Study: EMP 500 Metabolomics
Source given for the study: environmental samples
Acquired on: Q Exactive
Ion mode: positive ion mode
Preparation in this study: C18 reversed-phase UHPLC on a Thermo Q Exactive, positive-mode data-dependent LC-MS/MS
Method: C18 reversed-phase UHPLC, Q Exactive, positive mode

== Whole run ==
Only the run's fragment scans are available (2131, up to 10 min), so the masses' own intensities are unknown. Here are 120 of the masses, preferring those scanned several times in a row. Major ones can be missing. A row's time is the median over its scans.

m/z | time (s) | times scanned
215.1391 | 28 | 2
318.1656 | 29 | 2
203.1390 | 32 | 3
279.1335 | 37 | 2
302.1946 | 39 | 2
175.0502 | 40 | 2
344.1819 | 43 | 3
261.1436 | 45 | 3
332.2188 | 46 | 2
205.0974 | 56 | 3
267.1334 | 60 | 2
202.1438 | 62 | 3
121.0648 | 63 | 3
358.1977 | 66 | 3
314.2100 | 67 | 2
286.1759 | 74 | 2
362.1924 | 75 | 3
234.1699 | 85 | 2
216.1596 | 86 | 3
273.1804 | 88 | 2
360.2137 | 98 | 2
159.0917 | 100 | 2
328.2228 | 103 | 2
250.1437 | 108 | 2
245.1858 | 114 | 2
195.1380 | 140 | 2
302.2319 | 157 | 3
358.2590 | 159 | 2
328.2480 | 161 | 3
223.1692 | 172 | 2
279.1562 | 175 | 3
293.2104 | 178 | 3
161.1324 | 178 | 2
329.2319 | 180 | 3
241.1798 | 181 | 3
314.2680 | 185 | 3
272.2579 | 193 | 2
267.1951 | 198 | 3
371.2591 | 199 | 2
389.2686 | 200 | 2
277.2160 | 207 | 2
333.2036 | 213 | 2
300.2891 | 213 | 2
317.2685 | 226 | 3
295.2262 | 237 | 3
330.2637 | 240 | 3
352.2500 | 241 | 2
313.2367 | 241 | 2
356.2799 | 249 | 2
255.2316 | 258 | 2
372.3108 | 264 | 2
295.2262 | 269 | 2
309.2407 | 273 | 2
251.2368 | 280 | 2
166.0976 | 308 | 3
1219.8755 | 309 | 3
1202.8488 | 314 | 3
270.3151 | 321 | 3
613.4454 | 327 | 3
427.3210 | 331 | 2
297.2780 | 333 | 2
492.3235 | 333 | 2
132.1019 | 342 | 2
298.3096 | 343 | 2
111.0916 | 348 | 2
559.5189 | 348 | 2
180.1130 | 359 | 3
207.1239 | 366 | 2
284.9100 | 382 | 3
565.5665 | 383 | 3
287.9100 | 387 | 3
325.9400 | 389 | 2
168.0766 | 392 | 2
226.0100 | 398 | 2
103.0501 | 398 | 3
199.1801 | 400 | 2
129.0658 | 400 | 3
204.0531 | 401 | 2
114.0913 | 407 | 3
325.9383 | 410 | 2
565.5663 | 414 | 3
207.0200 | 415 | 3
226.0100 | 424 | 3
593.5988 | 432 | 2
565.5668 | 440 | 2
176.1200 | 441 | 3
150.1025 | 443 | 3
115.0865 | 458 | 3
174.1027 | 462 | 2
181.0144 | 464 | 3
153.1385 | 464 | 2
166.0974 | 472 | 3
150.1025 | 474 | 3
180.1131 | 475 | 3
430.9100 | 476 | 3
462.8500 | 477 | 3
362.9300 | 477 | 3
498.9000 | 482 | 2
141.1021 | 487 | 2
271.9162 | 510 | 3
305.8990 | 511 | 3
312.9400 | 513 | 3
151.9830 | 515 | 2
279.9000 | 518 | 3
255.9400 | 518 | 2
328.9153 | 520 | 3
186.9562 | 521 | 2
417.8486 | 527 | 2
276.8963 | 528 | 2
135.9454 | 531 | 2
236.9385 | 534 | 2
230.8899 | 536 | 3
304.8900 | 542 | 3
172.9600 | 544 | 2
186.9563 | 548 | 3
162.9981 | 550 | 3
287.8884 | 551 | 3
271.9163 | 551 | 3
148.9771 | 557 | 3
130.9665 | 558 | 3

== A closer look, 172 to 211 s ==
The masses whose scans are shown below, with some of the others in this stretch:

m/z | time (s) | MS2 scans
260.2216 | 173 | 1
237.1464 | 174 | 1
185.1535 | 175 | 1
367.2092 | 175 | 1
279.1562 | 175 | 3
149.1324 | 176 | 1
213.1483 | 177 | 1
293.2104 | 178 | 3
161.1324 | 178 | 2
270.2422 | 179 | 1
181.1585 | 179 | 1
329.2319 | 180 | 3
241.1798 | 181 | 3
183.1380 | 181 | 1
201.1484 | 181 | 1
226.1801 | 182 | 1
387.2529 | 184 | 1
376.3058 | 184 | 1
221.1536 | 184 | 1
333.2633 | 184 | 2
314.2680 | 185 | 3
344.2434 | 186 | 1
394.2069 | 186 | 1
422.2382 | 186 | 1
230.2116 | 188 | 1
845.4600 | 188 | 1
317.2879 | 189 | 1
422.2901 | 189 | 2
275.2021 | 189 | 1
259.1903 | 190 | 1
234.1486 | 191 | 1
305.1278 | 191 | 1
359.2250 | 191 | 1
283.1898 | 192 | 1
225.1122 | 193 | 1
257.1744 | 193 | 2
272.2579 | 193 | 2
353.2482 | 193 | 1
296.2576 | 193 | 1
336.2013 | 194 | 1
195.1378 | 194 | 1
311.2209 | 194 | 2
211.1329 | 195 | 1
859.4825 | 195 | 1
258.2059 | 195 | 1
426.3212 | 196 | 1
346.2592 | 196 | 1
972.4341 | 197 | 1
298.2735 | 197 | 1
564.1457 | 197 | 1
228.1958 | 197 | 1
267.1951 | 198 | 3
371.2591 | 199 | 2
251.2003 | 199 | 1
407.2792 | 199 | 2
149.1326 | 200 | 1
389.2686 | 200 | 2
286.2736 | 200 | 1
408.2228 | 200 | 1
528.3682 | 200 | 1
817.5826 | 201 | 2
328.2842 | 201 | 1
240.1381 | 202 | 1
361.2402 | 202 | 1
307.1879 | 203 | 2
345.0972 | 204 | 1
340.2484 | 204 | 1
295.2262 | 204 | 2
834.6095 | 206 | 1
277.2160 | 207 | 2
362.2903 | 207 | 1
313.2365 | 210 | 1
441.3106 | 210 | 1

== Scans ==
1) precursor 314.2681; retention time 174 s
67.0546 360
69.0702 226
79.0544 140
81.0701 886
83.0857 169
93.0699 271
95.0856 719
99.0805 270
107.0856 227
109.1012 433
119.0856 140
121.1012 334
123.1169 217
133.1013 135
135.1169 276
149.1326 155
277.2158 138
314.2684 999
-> A weak lead: FA 18:2;O, C18H32O3, [M+NH4]+. (p = 0.62).
Peaks:
- 67.0546 C5H7+
- 69.0702 C5H9+
- 79.0544 C6H7+
- 81.0701 C6H9+
- 83.0857 C6H11+
- 93.0699 C7H9+
- 95.0856 C7H11+
- 99.0805 C6H11O+
- 107.0856 C8H11+
- 109.1012 C8H13+
- 119.0856 C9H11+
- 121.1012 C9H13+
- 123.1169 C9H15+
- 133.1013 C10H13+
- 135.1169 C10H15+
- 149.1326 C11H17+
- 314.2684 C18H36NO3+ precursor

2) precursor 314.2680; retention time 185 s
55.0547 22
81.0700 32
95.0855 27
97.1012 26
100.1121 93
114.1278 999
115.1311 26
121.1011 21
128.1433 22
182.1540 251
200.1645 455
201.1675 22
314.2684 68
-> Ion formula C18H36NO3+; adduct and structure open. (p = 0.99).
Peaks:
- 100.1121 C6H14N+
- 114.1278 C7H16N+
- 182.1540 C11H20NO+
- 200.1645 C11H22NO2+
- 314.2684 C18H36NO3+ precursor

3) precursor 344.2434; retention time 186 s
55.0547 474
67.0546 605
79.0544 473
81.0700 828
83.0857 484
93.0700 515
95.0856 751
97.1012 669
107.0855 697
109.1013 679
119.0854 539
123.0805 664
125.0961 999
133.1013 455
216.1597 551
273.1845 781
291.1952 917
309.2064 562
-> Ion formula C18H34NO5+; adduct and structure open. (p = 1.00).
Peaks:
- 55.0547 C4H7+
- 67.0546 C5H7+
- 79.0544 C6H7+
- 81.0700 C6H9+
- 83.0857 C6H11+
- 93.0700 C7H9+
- 95.0856 C7H11+
- 97.1012 C7H13+
- 107.0855 C8H11+
- 109.1013 C8H13+
- 119.0854 C9H11+
- 123.0805 C8H11O+
- 125.0961 C8H13O+
- 133.1013 C10H13+
- 216.1597 C11H22NO3+
- 273.1845 C18H25O2+
- 291.1952 C18H27O3+
- 309.2064 C18H29O4+

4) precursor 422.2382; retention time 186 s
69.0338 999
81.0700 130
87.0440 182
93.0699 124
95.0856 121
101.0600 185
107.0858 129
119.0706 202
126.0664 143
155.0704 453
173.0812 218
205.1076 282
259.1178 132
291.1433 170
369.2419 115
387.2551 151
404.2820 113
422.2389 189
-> Best ion formula, uncertain: C19H36NO9+. (p = 0.51).
Peaks:
- 69.0338 C4H5O+
- 81.0700 C6H9+
- 87.0440 C4H7O2+
- 93.0699 C7H9+
- 95.0856 C7H11+
- 101.0600 C5H9O2+
- 107.0858 C8H11+
- 119.0706 C5H11O3+
- 155.0704 C8H11O3+
- 173.0812 C8H13O4+
- 205.1076 C9H17O5+
- 259.1178 C12H19O6+
- 291.1433 C13H23O7+
- 422.2389 C19H36NO9+ precursor

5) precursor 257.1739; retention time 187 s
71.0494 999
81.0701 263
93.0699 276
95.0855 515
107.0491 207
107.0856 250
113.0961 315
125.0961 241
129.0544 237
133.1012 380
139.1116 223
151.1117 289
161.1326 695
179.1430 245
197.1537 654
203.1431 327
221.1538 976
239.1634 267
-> Ion formula C14H25O4+; adduct and structure open. (p = 1.00).
Peaks:
- 71.0494 C4H7O+
- 81.0701 C6H9+
- 93.0699 C7H9+
- 95.0855 C7H11+
- 107.0491 C7H7O+
- 107.0856 C8H11+
- 113.0961 C7H13O+
- 125.0961 C8H13O+
- 129.0544 C6H9O3+
- 133.1012 C10H13+
- 139.1116 C9H15O+
- 151.1117 C10H15O+
- 161.1326 C12H17+
- 179.1430 C12H19O+
- 197.1537 C12H21O2+
- 203.1431 C14H19O+
- 221.1538 C14H21O2+
- 239.1634 C14H23O3+

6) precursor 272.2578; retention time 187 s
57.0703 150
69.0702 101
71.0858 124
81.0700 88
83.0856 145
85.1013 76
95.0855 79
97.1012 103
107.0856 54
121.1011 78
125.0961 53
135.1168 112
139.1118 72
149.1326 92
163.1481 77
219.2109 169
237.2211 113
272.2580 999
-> Ion formula C16H34NO2+; adduct and structure open. (p = 1.00). Class: Fatty Acyls.
Peaks:
- 57.0703 C4H9+
- 69.0702 C5H9+
- 71.0858 C5H11+
- 81.0700 C6H9+
- 83.0856 C6H11+
- 85.1013 C6H13+
- 95.0855 C7H11+
- 97.1012 C7H13+
- 107.0856 C8H11+
- 121.1011 C9H13+
- 125.0961 C8H13O+
- 135.1168 C10H15+
- 139.1118 C9H15O+
- 149.1326 C11H17+
- 219.2109 C16H27+
- 237.2211 C16H29O+
- 272.2580 C16H34NO2+ precursor

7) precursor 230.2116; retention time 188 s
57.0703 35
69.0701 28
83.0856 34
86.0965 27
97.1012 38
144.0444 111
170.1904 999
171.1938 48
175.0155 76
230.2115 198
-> C13H28NO2+; most likely C13H27NO2 as [M+H]+. No structure assigned. (p = 0.96). Class: Carboxylic acids and derivatives.
Peaks:
- 170.1904 C11H24N+
- 230.2115 C13H28NO2+ precursor

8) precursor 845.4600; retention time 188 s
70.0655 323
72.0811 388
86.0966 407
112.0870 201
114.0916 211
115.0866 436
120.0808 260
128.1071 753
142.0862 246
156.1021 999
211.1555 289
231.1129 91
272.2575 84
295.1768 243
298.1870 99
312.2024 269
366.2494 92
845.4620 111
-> Tentatively Malpinin B, CC=C(NC(=O)C(Cc1ccccc1)NC(=O)C(NC(=O)C(CCCNC(=N)N)NC(=O)C(CC(C)C)NC(C)=O)C(C)C)C(=O)NC(Cc1c[nH]c2ccccc12)C(=O)O or a related isomer (C43H60N10O8, [M+H]+). (p = 0.52).
Possible structures for C43H60N10O8 [M+H]+ (probability):
- 30% Malpinin B, CC=C(NC(=O)C(Cc1ccccc1)NC(=O)C(NC(=O)C(CCCNC(=N)N)NC(=O)C(CC(C)C)NC(C)=O)C(C)C)C(=O)NC(Cc1c[nH]c2ccccc12)C(=O)O
- 22% Malpinin C, CC=C(NC(=O)C(Cc1ccccc1)NC(=O)C(CC(C)C)NC(=O)C(CCCN=C(N)N)NC(=O)C(NC(C)=O)C(C)C)C(=O)NC(Cc1c[nH]c2ccccc12)C(=O)O
- 48% not listed
Peaks:
- 70.0655 C4H8N+
- 72.0811 C4H10N+
- 86.0966 C5H12N+
- 112.0870 C5H10N3+
- 114.0916 C6H12NO+
- 115.0866 C5H11N2O+
- 120.0808 C8H10N+
- 128.1071 C7H14NO+
- 142.0862 C7H12NO2+
- 156.1021 C8H14NO2+
- 211.1555 C10H19N4O+
- 231.1129 C13H15N2O2+
- 845.4620 C43H61N10O8+ precursor

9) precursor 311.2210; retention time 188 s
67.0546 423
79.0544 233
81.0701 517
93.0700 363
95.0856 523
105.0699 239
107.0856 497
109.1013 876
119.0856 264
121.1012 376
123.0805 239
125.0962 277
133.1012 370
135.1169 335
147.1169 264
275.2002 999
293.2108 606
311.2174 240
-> Ion formula C18H31O4+; adduct and structure open. (p = 1.00). Class: Fatty Acyls.
Peaks:
- 67.0546 C5H7+
- 79.0544 C6H7+
- 81.0701 C6H9+
- 93.0700 C7H9+
- 95.0856 C7H11+
- 105.0699 C8H9+
- 107.0856 C8H11+
- 109.1013 C8H13+
- 119.0856 C9H11+
- 121.1012 C9H13+
- 123.0805 C8H11O+
- 125.0962 C8H13O+
- 133.1012 C10H13+
- 135.1169 C10H15+
- 147.1169 C11H15+
- 275.2002 C18H27O2+
- 293.2108 C18H29O3+

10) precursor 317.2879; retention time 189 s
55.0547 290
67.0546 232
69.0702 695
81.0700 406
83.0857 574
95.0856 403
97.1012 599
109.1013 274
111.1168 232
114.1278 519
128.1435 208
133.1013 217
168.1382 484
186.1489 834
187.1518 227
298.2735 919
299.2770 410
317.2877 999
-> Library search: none. No formula scored well. Low-mass fragments fit 114.1278 C7H16N+, 111.1168 C8H15+, 109.1013 C8H13+, 97.1012 C7H13+, 95.0856 C7H11+, 83.0857 C6H11+, 81.0700 C6H9+, 69.0702 C5H9+, 67.0546 C5H7+, 55.0547 C4H7+.

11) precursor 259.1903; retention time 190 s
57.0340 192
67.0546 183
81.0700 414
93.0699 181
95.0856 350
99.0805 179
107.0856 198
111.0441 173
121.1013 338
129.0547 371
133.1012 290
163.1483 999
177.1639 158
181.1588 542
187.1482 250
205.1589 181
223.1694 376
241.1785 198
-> C14H27O4+; most likely C14H26O4 as [M+H]+. No structure assigned. (p = 0.89).
Peaks:
- 57.0340 C3H5O+
- 67.0546 C5H7+
- 81.0700 C6H9+
- 93.0699 C7H9+
- 95.0856 C7H11+
- 99.0805 C6H11O+
- 107.0856 C8H11+
- 111.0441 C6H7O2+
- 121.1013 C9H13+
- 129.0547 C6H9O3+
- 133.1012 C10H13+
- 163.1483 C12H19+
- 177.1639 C13H21+
- 181.1588 C12H21O+
- 187.1482 C14H19+
- 205.1589 C14H21O+
- 223.1694 C14H23O2+

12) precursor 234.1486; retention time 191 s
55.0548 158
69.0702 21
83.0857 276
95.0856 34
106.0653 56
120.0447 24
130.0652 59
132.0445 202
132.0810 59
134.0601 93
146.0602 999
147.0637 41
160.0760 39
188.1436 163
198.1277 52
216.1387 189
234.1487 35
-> Ion formula C14H20NO2+; adduct and structure open. (p = 1.00).
Peaks:
- 55.0548 C4H7+
- 83.0857 C6H11+
- 106.0653 C7H8N+
- 130.0652 C9H8N+
- 132.0445 C8H6NO+
- 132.0810 C9H10N+
- 134.0601 C8H8NO+
- 146.0602 C9H8NO+
- 188.1436 C13H18N+
- 198.1277 C14H16N+
- 216.1387 C14H18NO+
- 234.1487 C14H20NO2+ precursor

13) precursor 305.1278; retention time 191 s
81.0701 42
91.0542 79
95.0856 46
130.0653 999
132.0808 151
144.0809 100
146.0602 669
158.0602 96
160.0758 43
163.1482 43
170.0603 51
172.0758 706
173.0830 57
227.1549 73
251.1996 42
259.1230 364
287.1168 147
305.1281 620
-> C19H17N2O2+; most likely C19H16N2O2 as [M+H]+. No structure assigned. (p = 0.94). Class: Indoles and derivatives.
Possible structures for C19H16N2O2 [M+H]+ (probability):
- 8% O=C(Cc1c[nH]c2ccccc12)Cc1c[nH]c2ccc(O)cc12 (in silico)
- 4% O=C(Cc1c[nH]c2ccccc12)OCc1c[nH]c2ccccc12 (in silico)
- 88% not listed
Peaks:
- 81.0701 C6H9+
- 91.0542 C7H7+
- 95.0856 C7H11+
- 130.0653 C9H8N+
- 132.0808 C9H10N+
- 144.0809 C10H10N+
- 146.0602 C9H8NO+
- 158.0602 C10H8NO+
- 160.0758 C10H10NO+
- 170.0603 C11H8NO+
- 172.0758 C11H10NO+
- 259.1230 C18H15N2+
- 287.1168 C19H15N2O+
- 305.1281 C19H17N2O2+ precursor

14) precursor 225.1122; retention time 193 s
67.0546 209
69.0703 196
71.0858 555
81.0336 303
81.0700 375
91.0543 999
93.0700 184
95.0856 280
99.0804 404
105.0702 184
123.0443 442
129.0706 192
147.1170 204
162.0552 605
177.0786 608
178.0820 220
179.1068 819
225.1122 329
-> C12H17O4+; most likely C12H16O4 as [M+H]+. No structure assigned. (p = 0.94).
Possible structures for C12H16O4 [M+H]+ (probability):
- 6% 2,4,6-trihydroxyphenylhexan-1-one, CCCCCC(=O)c1c(O)cc(O)cc1O
- 4% 1-(2,3,5-trihydroxyphenyl)hexan-1-one, CCCCCC(=O)c1cc(O)cc(O)c1O
- 90% not listed
Peaks:
- 67.0546 C5H7+
- 69.0703 C5H9+
- 71.0858 C5H11+
- 81.0336 C5H5O+
- 81.0700 C6H9+
- 91.0543 C7H7+
- 93.0700 C7H9+
- 95.0856 C7H11+
- 99.0804 C6H11O+
- 105.0702 C8H9+
- 123.0443 C7H7O2+
- 129.0706 C10H9+
- 147.1170 C11H15+
- 179.1068 C11H15O2+
- 225.1122 C12H17O4+ precursor

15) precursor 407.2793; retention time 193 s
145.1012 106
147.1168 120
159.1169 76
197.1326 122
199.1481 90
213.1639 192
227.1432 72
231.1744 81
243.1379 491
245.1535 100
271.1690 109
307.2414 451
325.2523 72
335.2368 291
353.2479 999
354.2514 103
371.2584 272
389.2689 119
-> Level 2: 3-alpha-7-beta-12-keto | C24H38O5 | [M+H]+ | CC(CCC(=O)O)C1CCC2C3C(O)CC4CC(O)CCC4(C)C3CC(=O)C12C Isomers are not excluded. (Lipids and lipid-like molecules > Steroids and steroid derivatives).
Peaks:
- 145.1012 C11H13+
- 147.1168 C11H15+
- 159.1169 C12H15+
- 197.1326 C15H17+
- 199.1481 C15H19+
- 213.1639 C16H21+
- 231.1744 C16H23O+
- 245.1535 C16H21O2+
- 307.2414 C23H31+
- 325.2523 C23H33O+
- 335.2368 C24H31O+
- 353.2479 C24H33O2+
- 371.2584 C24H35O3+
- 389.2689 C24H37O4+

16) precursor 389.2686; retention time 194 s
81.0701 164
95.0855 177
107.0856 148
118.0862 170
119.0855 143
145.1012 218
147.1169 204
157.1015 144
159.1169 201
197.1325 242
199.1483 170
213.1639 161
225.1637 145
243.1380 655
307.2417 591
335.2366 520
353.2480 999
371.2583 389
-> Elutes with scan 15, and the two masses fit one molecule, C24H38O5, as [M+H]+ there and [M+H-H2O]+ here. That would make the ion C24H37O4+.
Peaks:
- 81.0701 C6H9+
- 95.0855 C7H11+
- 107.0856 C8H11+
- 119.0855 C9H11+
- 145.1012 C11H13+
- 147.1169 C11H15+
- 157.1015 C12H13+
- 159.1169 C12H15+
- 197.1325 C15H17+
- 199.1483 C15H19+
- 213.1639 C16H21+
- 225.1637 C17H21+
- 243.1380 C16H19O2+
- 307.2417 C23H31+
- 335.2366 C24H31O+
- 353.2480 C24H33O2+
- 371.2583 C24H35O3+

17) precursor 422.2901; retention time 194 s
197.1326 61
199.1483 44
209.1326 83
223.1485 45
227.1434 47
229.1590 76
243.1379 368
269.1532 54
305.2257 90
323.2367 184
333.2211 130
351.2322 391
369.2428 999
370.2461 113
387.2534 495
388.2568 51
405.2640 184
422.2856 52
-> [M+NH4]+ of C24H36O5; probably 3a-7,12-diketo-cholanic-acid, CC(CCC(=O)O)C1CCC2C3C(=O)CC4CC(O)CCC4(C)C3CC(=O)C12C or a near isomer. (p = 0.73). Class: Steroids and steroid derivatives.
Possible structures for C24H36O5 [M+NH4]+ (probability):
- 38% 3a-7,12-diketo-cholanic-acid, CC(CCC(=O)O)C1CCC2C3C(=O)CC4CC(O)CCC4(C)C3CC(=O)C12C
- 6% 3alpha-Hydroxy-1,7-dioxo-5beta-cholan-24-oic Acid, CC(CCC(=O)O)C1CCC2C3C(=O)CC4CC(O)CC(=O)C4(C)C3CCC12C
- 3% CC12CCC(O)CC1CC(=O)C1(C)C2CC(=O)C2(C)C(CCCC(=O)O)CCC21
- 53% not listed
Peaks:
- 197.1326 C15H17+
- 199.1483 C15H19+
- 209.1326 C16H17+
- 223.1485 C17H19+
- 227.1434 C16H19O+
- 229.1590 C16H21O+
- 305.2257 C23H29+
- 323.2367 C23H31O+
- 333.2211 C24H29O+
- 351.2322 C24H31O2+
- 369.2428 C24H33O3+
- 387.2534 C24H35O4+
- 405.2640 C24H37O5+
- 422.2856 C24H40NO5+ precursor

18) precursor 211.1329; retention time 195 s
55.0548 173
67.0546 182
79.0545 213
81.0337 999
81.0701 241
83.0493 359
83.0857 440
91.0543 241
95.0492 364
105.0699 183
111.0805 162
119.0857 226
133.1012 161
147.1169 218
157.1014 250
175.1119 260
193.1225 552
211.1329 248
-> Ion formula C12H19O3+; adduct and structure open. (p = 1.00).
Peaks:
- 55.0548 C4H7+
- 67.0546 C5H7+
- 79.0545 C6H7+
- 81.0337 C5H5O+
- 81.0701 C6H9+
- 83.0493 C5H7O+
- 83.0857 C6H11+
- 91.0543 C7H7+
- 95.0492 C6H7O+
- 105.0699 C8H9+
- 111.0805 C7H11O+
- 119.0857 C9H11+
- 133.1012 C10H13+
- 147.1169 C11H15+
- 157.1014 C12H13+
- 175.1119 C12H15O+
- 193.1225 C12H17O2+
- 211.1329 C12H19O3+ precursor

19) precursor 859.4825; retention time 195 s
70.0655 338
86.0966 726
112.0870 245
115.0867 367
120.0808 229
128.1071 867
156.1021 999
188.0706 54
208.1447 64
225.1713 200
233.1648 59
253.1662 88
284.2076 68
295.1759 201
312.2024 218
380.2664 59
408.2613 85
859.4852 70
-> Tentatively Malpinin A, CC=C(NC(=O)C(Cc1ccccc1)NC(=O)C(CC(C)C)NC(=O)C(CCCNC(=N)N)NC(=O)C(CC(C)C)NC(C)=O)C(=O)NC(Cc1c[nH]c2ccccc12)C(=O)O or a related isomer (C44H62N10O8, [M+H]+). (p = 0.52). Class: Carboxylic acids and derivatives.
Possible structures for C44H62N10O8 [M+H]+ (probability):
- 39% Malpinin A, CC=C(NC(=O)C(Cc1ccccc1)NC(=O)C(CC(C)C)NC(=O)C(CCCNC(=N)N)NC(=O)C(CC(C)C)NC(C)=O)C(=O)NC(Cc1c[nH]c2ccccc12)C(=O)O
- 61% not listed
Peaks:
- 70.0655 C4H8N+
- 86.0966 C5H12N+
- 112.0870 C5H10N3+
- 115.0867 C5H11N2O+
- 120.0808 C8H10N+
- 128.1071 C7H14NO+
- 156.1021 C8H14NO2+
- 188.0706 C11H10NO2+
- 208.1447 C11H18N3O+
- 225.1713 C11H21N4O+
- 233.1648 C14H21N2O+
- 253.1662 C12H21N4O2+
- 284.2076 C13H26N5O2+
- 859.4852 C44H63N10O8+ precursor

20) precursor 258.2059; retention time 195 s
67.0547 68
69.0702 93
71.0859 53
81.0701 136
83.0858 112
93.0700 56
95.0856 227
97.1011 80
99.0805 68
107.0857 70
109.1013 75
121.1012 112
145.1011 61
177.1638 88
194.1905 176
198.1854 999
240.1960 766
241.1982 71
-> Ion formula C14H28NO3+; adduct and structure open. (p = 0.98).
Possible structures for C14H27NO3 [M+H]+ (probability):
- 18% 12-acetamidododecanoic acid, CC(=O)NCCCCCCCCCCCC(=O)O
- 6% 14-amino-14-oxotetradecanoic acid, NC(=O)CCCCCCCCCCCCC(=O)O (in silico)
- 76% not listed
Peaks:
- 67.0547 C5H7+
- 69.0702 C5H9+
- 71.0859 C5H11+
- 81.0701 C6H9+
- 83.0858 C6H11+
- 93.0700 C7H9+
- 95.0856 C7H11+
- 97.1011 C7H13+
- 99.0805 C6H11O+
- 107.0857 C8H11+
- 109.1013 C8H13+
- 121.1012 C9H13+
- 145.1011 C11H13+
- 177.1638 C13H21+
- 194.1905 C13H24N+
- 198.1854 C12H24NO+
- 240.1960 C14H26NO2+

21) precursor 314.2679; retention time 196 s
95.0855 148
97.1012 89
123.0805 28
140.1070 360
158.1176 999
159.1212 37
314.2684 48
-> Ion formula C18H36NO3+; adduct and structure open. (p = 1.00).
Peaks:
- 95.0855 C7H11+
- 97.1012 C7H13+
- 140.1070 C8H14NO+
- 158.1176 C8H16NO2+
- 314.2684 C18H36NO3+ precursor

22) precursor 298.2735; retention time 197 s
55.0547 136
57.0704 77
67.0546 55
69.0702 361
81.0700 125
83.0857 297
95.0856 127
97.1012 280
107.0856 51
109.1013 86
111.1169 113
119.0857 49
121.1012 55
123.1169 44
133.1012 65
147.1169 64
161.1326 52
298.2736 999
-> Ion formula C18H36NO2+; adduct and structure open. (p = 1.00).
Peaks:
- 55.0547 C4H7+
- 57.0704 C4H9+
- 67.0546 C5H7+
- 69.0702 C5H9+
- 81.0700 C6H9+
- 83.0857 C6H11+
- 95.0856 C7H11+
- 97.1012 C7H13+
- 107.0856 C8H11+
- 109.1013 C8H13+
- 111.1169 C8H15+
- 119.0857 C9H11+
- 121.1012 C9H13+
- 123.1169 C9H15+
- 133.1012 C10H13+
- 147.1169 C11H15+
- 161.1326 C12H17+
- 298.2736 C18H36NO2+ precursor

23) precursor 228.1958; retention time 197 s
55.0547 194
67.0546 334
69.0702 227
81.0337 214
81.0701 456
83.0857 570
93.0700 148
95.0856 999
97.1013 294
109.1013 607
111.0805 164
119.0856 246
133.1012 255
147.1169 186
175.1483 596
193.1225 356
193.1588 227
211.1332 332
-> Ion formula C13H26NO2+; adduct and structure open. (p = 1.00). Class: Fatty Acyls.
Peaks:
- 55.0547 C4H7+
- 67.0546 C5H7+
- 69.0702 C5H9+
- 81.0337 C5H5O+
- 81.0701 C6H9+
- 83.0857 C6H11+
- 93.0700 C7H9+
- 95.0856 C7H11+
- 97.1013 C7H13+
- 109.1013 C8H13+
- 111.0805 C7H11O+
- 119.0856 C9H11+
- 133.1012 C10H13+
- 147.1169 C11H15+
- 175.1483 C13H19+
- 193.1588 C13H21O+

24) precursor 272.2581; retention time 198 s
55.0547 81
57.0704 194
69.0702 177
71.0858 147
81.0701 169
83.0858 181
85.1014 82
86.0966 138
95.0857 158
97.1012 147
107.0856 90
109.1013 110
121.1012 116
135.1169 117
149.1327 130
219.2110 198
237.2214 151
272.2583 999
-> Ion formula C16H34NO2+; adduct and structure open. (p = 1.00).
Peaks:
- 55.0547 C4H7+
- 57.0704 C4H9+
- 69.0702 C5H9+
- 71.0858 C5H11+
- 81.0701 C6H9+
- 83.0858 C6H11+
- 85.1014 C6H13+
- 95.0857 C7H11+
- 97.1012 C7H13+
- 107.0856 C8H11+
- 109.1013 C8H13+
- 121.1012 C9H13+
- 135.1169 C10H15+
- 149.1327 C11H17+
- 219.2110 C16H27+
- 237.2214 C16H29O+
- 272.2583 C16H34NO2+ precursor

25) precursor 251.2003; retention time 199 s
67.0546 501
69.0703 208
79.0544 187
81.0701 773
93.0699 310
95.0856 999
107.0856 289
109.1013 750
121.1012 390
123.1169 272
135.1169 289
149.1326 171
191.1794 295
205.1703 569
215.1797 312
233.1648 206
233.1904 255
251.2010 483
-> Ion formula C16H27O2+; adduct and structure open. (p = 1.00).
Peaks:
- 67.0546 C5H7+
- 69.0703 C5H9+
- 79.0544 C6H7+
- 81.0701 C6H9+
- 93.0699 C7H9+
- 95.0856 C7H11+
- 107.0856 C8H11+
- 109.1013 C8H13+
- 121.1012 C9H13+
- 123.1169 C9H15+
- 135.1169 C10H15+
- 149.1326 C11H17+
- 191.1794 C14H23+
- 215.1797 C16H23+
- 233.1904 C16H25O+
- 251.2010 C16H27O2+ precursor

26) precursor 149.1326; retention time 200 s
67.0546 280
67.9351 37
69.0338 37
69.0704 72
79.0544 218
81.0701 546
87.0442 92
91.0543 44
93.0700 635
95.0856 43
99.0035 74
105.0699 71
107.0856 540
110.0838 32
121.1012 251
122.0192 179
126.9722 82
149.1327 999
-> Ion formula C11H17+; adduct and structure open. (p = 1.00).
Peaks:
- 67.0546 C5H7+
- 69.0704 C5H9+
- 79.0544 C6H7+
- 81.0701 C6H9+
- 91.0543 C7H7+
- 93.0700 C7H9+
- 95.0856 C7H11+
- 105.0699 C8H9+
- 107.0856 C8H11+
- 121.1012 C9H13+
- 149.1327 C11H17+ precursor

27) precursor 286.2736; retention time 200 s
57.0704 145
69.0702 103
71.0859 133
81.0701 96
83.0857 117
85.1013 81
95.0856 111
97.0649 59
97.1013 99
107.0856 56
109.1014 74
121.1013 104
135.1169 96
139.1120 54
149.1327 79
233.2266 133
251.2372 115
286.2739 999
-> Ion formula C17H36NO2+; adduct and structure open. (p = 0.99). Class: Fatty Acyls.
Peaks:
- 57.0704 C4H9+
- 69.0702 C5H9+
- 71.0859 C5H11+
- 81.0701 C6H9+
- 83.0857 C6H11+
- 85.1013 C6H13+
- 95.0856 C7H11+
- 97.0649 C6H9O+
- 97.1013 C7H13+
- 107.0856 C8H11+
- 109.1014 C8H13+
- 121.1013 C9H13+
- 135.1169 C10H15+
- 139.1120 C9H15O+
- 149.1327 C11H17+
- 233.2266 C17H29+
- 251.2372 C17H31O+
- 286.2739 C17H36NO2+ precursor

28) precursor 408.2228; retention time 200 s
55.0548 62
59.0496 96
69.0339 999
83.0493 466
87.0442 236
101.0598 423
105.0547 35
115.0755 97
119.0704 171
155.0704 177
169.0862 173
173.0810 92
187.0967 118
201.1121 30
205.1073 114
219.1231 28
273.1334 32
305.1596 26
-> C18H34NO9+; most likely C18H30O9 as [M+NH4]+. No structure assigned. (p = 0.98). Class: Carboxylic acids and derivatives.
Peaks:
- 55.0548 C4H7+
- 59.0496 C3H7O+
- 69.0339 C4H5O+
- 83.0493 C5H7O+
- 87.0442 C4H7O2+
- 101.0598 C5H9O2+
- 115.0755 C6H11O2+
- 119.0704 C5H11O3+
- 155.0704 C8H11O3+
- 169.0862 C9H13O3+
- 173.0810 C8H13O4+
- 187.0967 C9H15O4+
- 205.1073 C9H17O5+

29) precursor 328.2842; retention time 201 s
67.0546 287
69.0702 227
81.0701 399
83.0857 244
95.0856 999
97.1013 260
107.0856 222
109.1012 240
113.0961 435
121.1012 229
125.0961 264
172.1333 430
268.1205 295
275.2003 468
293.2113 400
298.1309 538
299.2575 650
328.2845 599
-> Ion formula C19H38NO3+; adduct and structure open. (p = 1.00).
Peaks:
- 67.0546 C5H7+
- 69.0702 C5H9+
- 81.0701 C6H9+
- 83.0857 C6H11+
- 95.0856 C7H11+
- 97.1013 C7H13+
- 107.0856 C8H11+
- 109.1012 C8H13+
- 113.0961 C7H13O+
- 121.1012 C9H13+
- 125.0961 C8H13O+
- 172.1333 C9H18NO2+
- 299.2575 C18H35O3+
- 328.2845 C19H38NO3+ precursor

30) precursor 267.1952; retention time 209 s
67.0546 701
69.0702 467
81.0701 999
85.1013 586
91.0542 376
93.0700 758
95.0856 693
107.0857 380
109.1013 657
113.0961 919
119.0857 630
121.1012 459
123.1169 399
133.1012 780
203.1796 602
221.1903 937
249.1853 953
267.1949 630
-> Ion formula C16H27O3+; adduct and structure open. (p = 1.00).
Peaks:
- 67.0546 C5H7+
- 69.0702 C5H9+
- 81.0701 C6H9+
- 85.1013 C6H13+
- 91.0542 C7H7+
- 93.0700 C7H9+
- 95.0856 C7H11+
- 107.0857 C8H11+
- 109.1013 C8H13+
- 113.0961 C7H13O+
- 119.0857 C9H11+
- 121.1012 C9H13+
- 123.1169 C9H15+
- 133.1012 C10H13+
- 203.1796 C15H23+
- 221.1903 C15H25O+
- 249.1853 C16H25O2+
- 267.1949 C16H27O3+ precursor

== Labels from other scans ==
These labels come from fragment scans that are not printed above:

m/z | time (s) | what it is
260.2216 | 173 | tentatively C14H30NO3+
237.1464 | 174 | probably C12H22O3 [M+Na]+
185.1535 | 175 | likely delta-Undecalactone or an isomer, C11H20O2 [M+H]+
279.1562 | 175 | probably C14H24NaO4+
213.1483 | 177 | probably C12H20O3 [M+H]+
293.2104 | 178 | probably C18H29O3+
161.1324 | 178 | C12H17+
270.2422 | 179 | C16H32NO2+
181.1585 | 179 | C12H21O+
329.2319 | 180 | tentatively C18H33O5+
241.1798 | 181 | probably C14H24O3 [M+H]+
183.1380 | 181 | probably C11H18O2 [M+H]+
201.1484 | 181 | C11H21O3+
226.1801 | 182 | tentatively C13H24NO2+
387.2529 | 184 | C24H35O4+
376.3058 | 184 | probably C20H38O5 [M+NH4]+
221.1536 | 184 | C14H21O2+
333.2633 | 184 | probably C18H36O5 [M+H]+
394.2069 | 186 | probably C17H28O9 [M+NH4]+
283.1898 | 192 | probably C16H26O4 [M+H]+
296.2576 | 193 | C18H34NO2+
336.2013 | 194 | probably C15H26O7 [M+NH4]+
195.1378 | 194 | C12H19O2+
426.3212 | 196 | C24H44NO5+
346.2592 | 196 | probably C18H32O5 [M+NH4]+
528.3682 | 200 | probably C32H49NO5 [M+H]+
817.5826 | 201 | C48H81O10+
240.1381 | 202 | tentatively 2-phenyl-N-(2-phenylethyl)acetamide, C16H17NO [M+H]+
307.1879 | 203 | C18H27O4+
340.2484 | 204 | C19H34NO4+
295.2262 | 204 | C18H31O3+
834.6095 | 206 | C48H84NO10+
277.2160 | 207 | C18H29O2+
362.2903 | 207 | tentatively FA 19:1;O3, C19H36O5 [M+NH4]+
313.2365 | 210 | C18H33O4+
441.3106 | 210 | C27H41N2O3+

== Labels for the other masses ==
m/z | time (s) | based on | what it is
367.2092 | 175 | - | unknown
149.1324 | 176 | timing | probably [M+H-2H2O]+ of the molecule that gives 185.1535 (likely delta-Undecalactone or an isomer)
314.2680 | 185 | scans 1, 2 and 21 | tentatively FA 18:2;O, C18H32O3 [M+NH4]+
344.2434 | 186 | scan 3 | C18H34NO5+
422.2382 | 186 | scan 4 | tentatively C19H36NO9+
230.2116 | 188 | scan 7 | probably C13H27NO2 [M+H]+
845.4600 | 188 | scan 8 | tentatively Malpinin B or an isomer, C43H60N10O8 [M+H]+
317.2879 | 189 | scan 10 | unknown
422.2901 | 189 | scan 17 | likely 3a-7,12-diketo-cholanic-acid or an isomer, C24H36O5 [M+NH4]+
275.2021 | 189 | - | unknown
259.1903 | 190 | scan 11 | probably C14H26O4 [M+H]+
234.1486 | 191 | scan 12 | C14H20NO2+
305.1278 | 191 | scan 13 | probably C19H16N2O2 [M+H]+
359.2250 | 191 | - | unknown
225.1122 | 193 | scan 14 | probably C12H16O4 [M+H]+
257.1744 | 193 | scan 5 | C14H25O4+
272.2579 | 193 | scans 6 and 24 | C16H34NO2+
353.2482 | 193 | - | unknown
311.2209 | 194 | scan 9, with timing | probably [M+H-H2O]+ of the molecule that gives 346.2592 (C18H32O5)
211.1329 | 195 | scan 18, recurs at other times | C12H19O3+ (perhaps background, or a peak's tail)
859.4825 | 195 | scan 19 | tentatively Malpinin A or an isomer, C44H62N10O8 [M+H]+
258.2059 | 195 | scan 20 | C14H28NO3+
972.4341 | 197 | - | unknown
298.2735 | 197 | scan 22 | C18H36NO2+
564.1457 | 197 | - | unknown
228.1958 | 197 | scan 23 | C13H26NO2+
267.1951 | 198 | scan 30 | C16H27O3+
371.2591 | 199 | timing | probably [M+H-2H2O]+ of the molecule that gives 407.2792 (putatively 3-alpha-7-beta-12-keto)
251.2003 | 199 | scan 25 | C16H27O2+
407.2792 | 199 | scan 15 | putatively 3-alpha-7-beta-12-keto, C24H38O5 [M+H]+
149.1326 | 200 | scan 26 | C11H17+
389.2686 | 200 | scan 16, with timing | probably [M+H-H2O]+ of the molecule that gives 407.2792 (putatively 3-alpha-7-beta-12-keto)
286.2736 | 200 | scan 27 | C17H36NO2+
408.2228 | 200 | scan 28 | probably C18H30O9 [M+NH4]+
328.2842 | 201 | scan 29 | C19H38NO3+
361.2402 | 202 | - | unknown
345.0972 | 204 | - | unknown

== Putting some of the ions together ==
- At 175 s, 2 masses probably come from one molecule, likely delta-Undecalactone or an isomer (C11H20O2): 185.1535 [M+H]+ and 149.1324 [M+H-2H2O]+.
- At 196 s, 2 masses probably come from one molecule, C18H32O5: 346.2592 [M+NH4]+ and 311.2209 [M+H-H2O]+.
- At 199 s, 3 masses probably come from one molecule, putatively 3-alpha-7-beta-12-keto (C24H38O5): 407.2792 [M+H]+, 389.2686 [M+H-H2O]+ and 371.2591 [M+H-2H2O]+.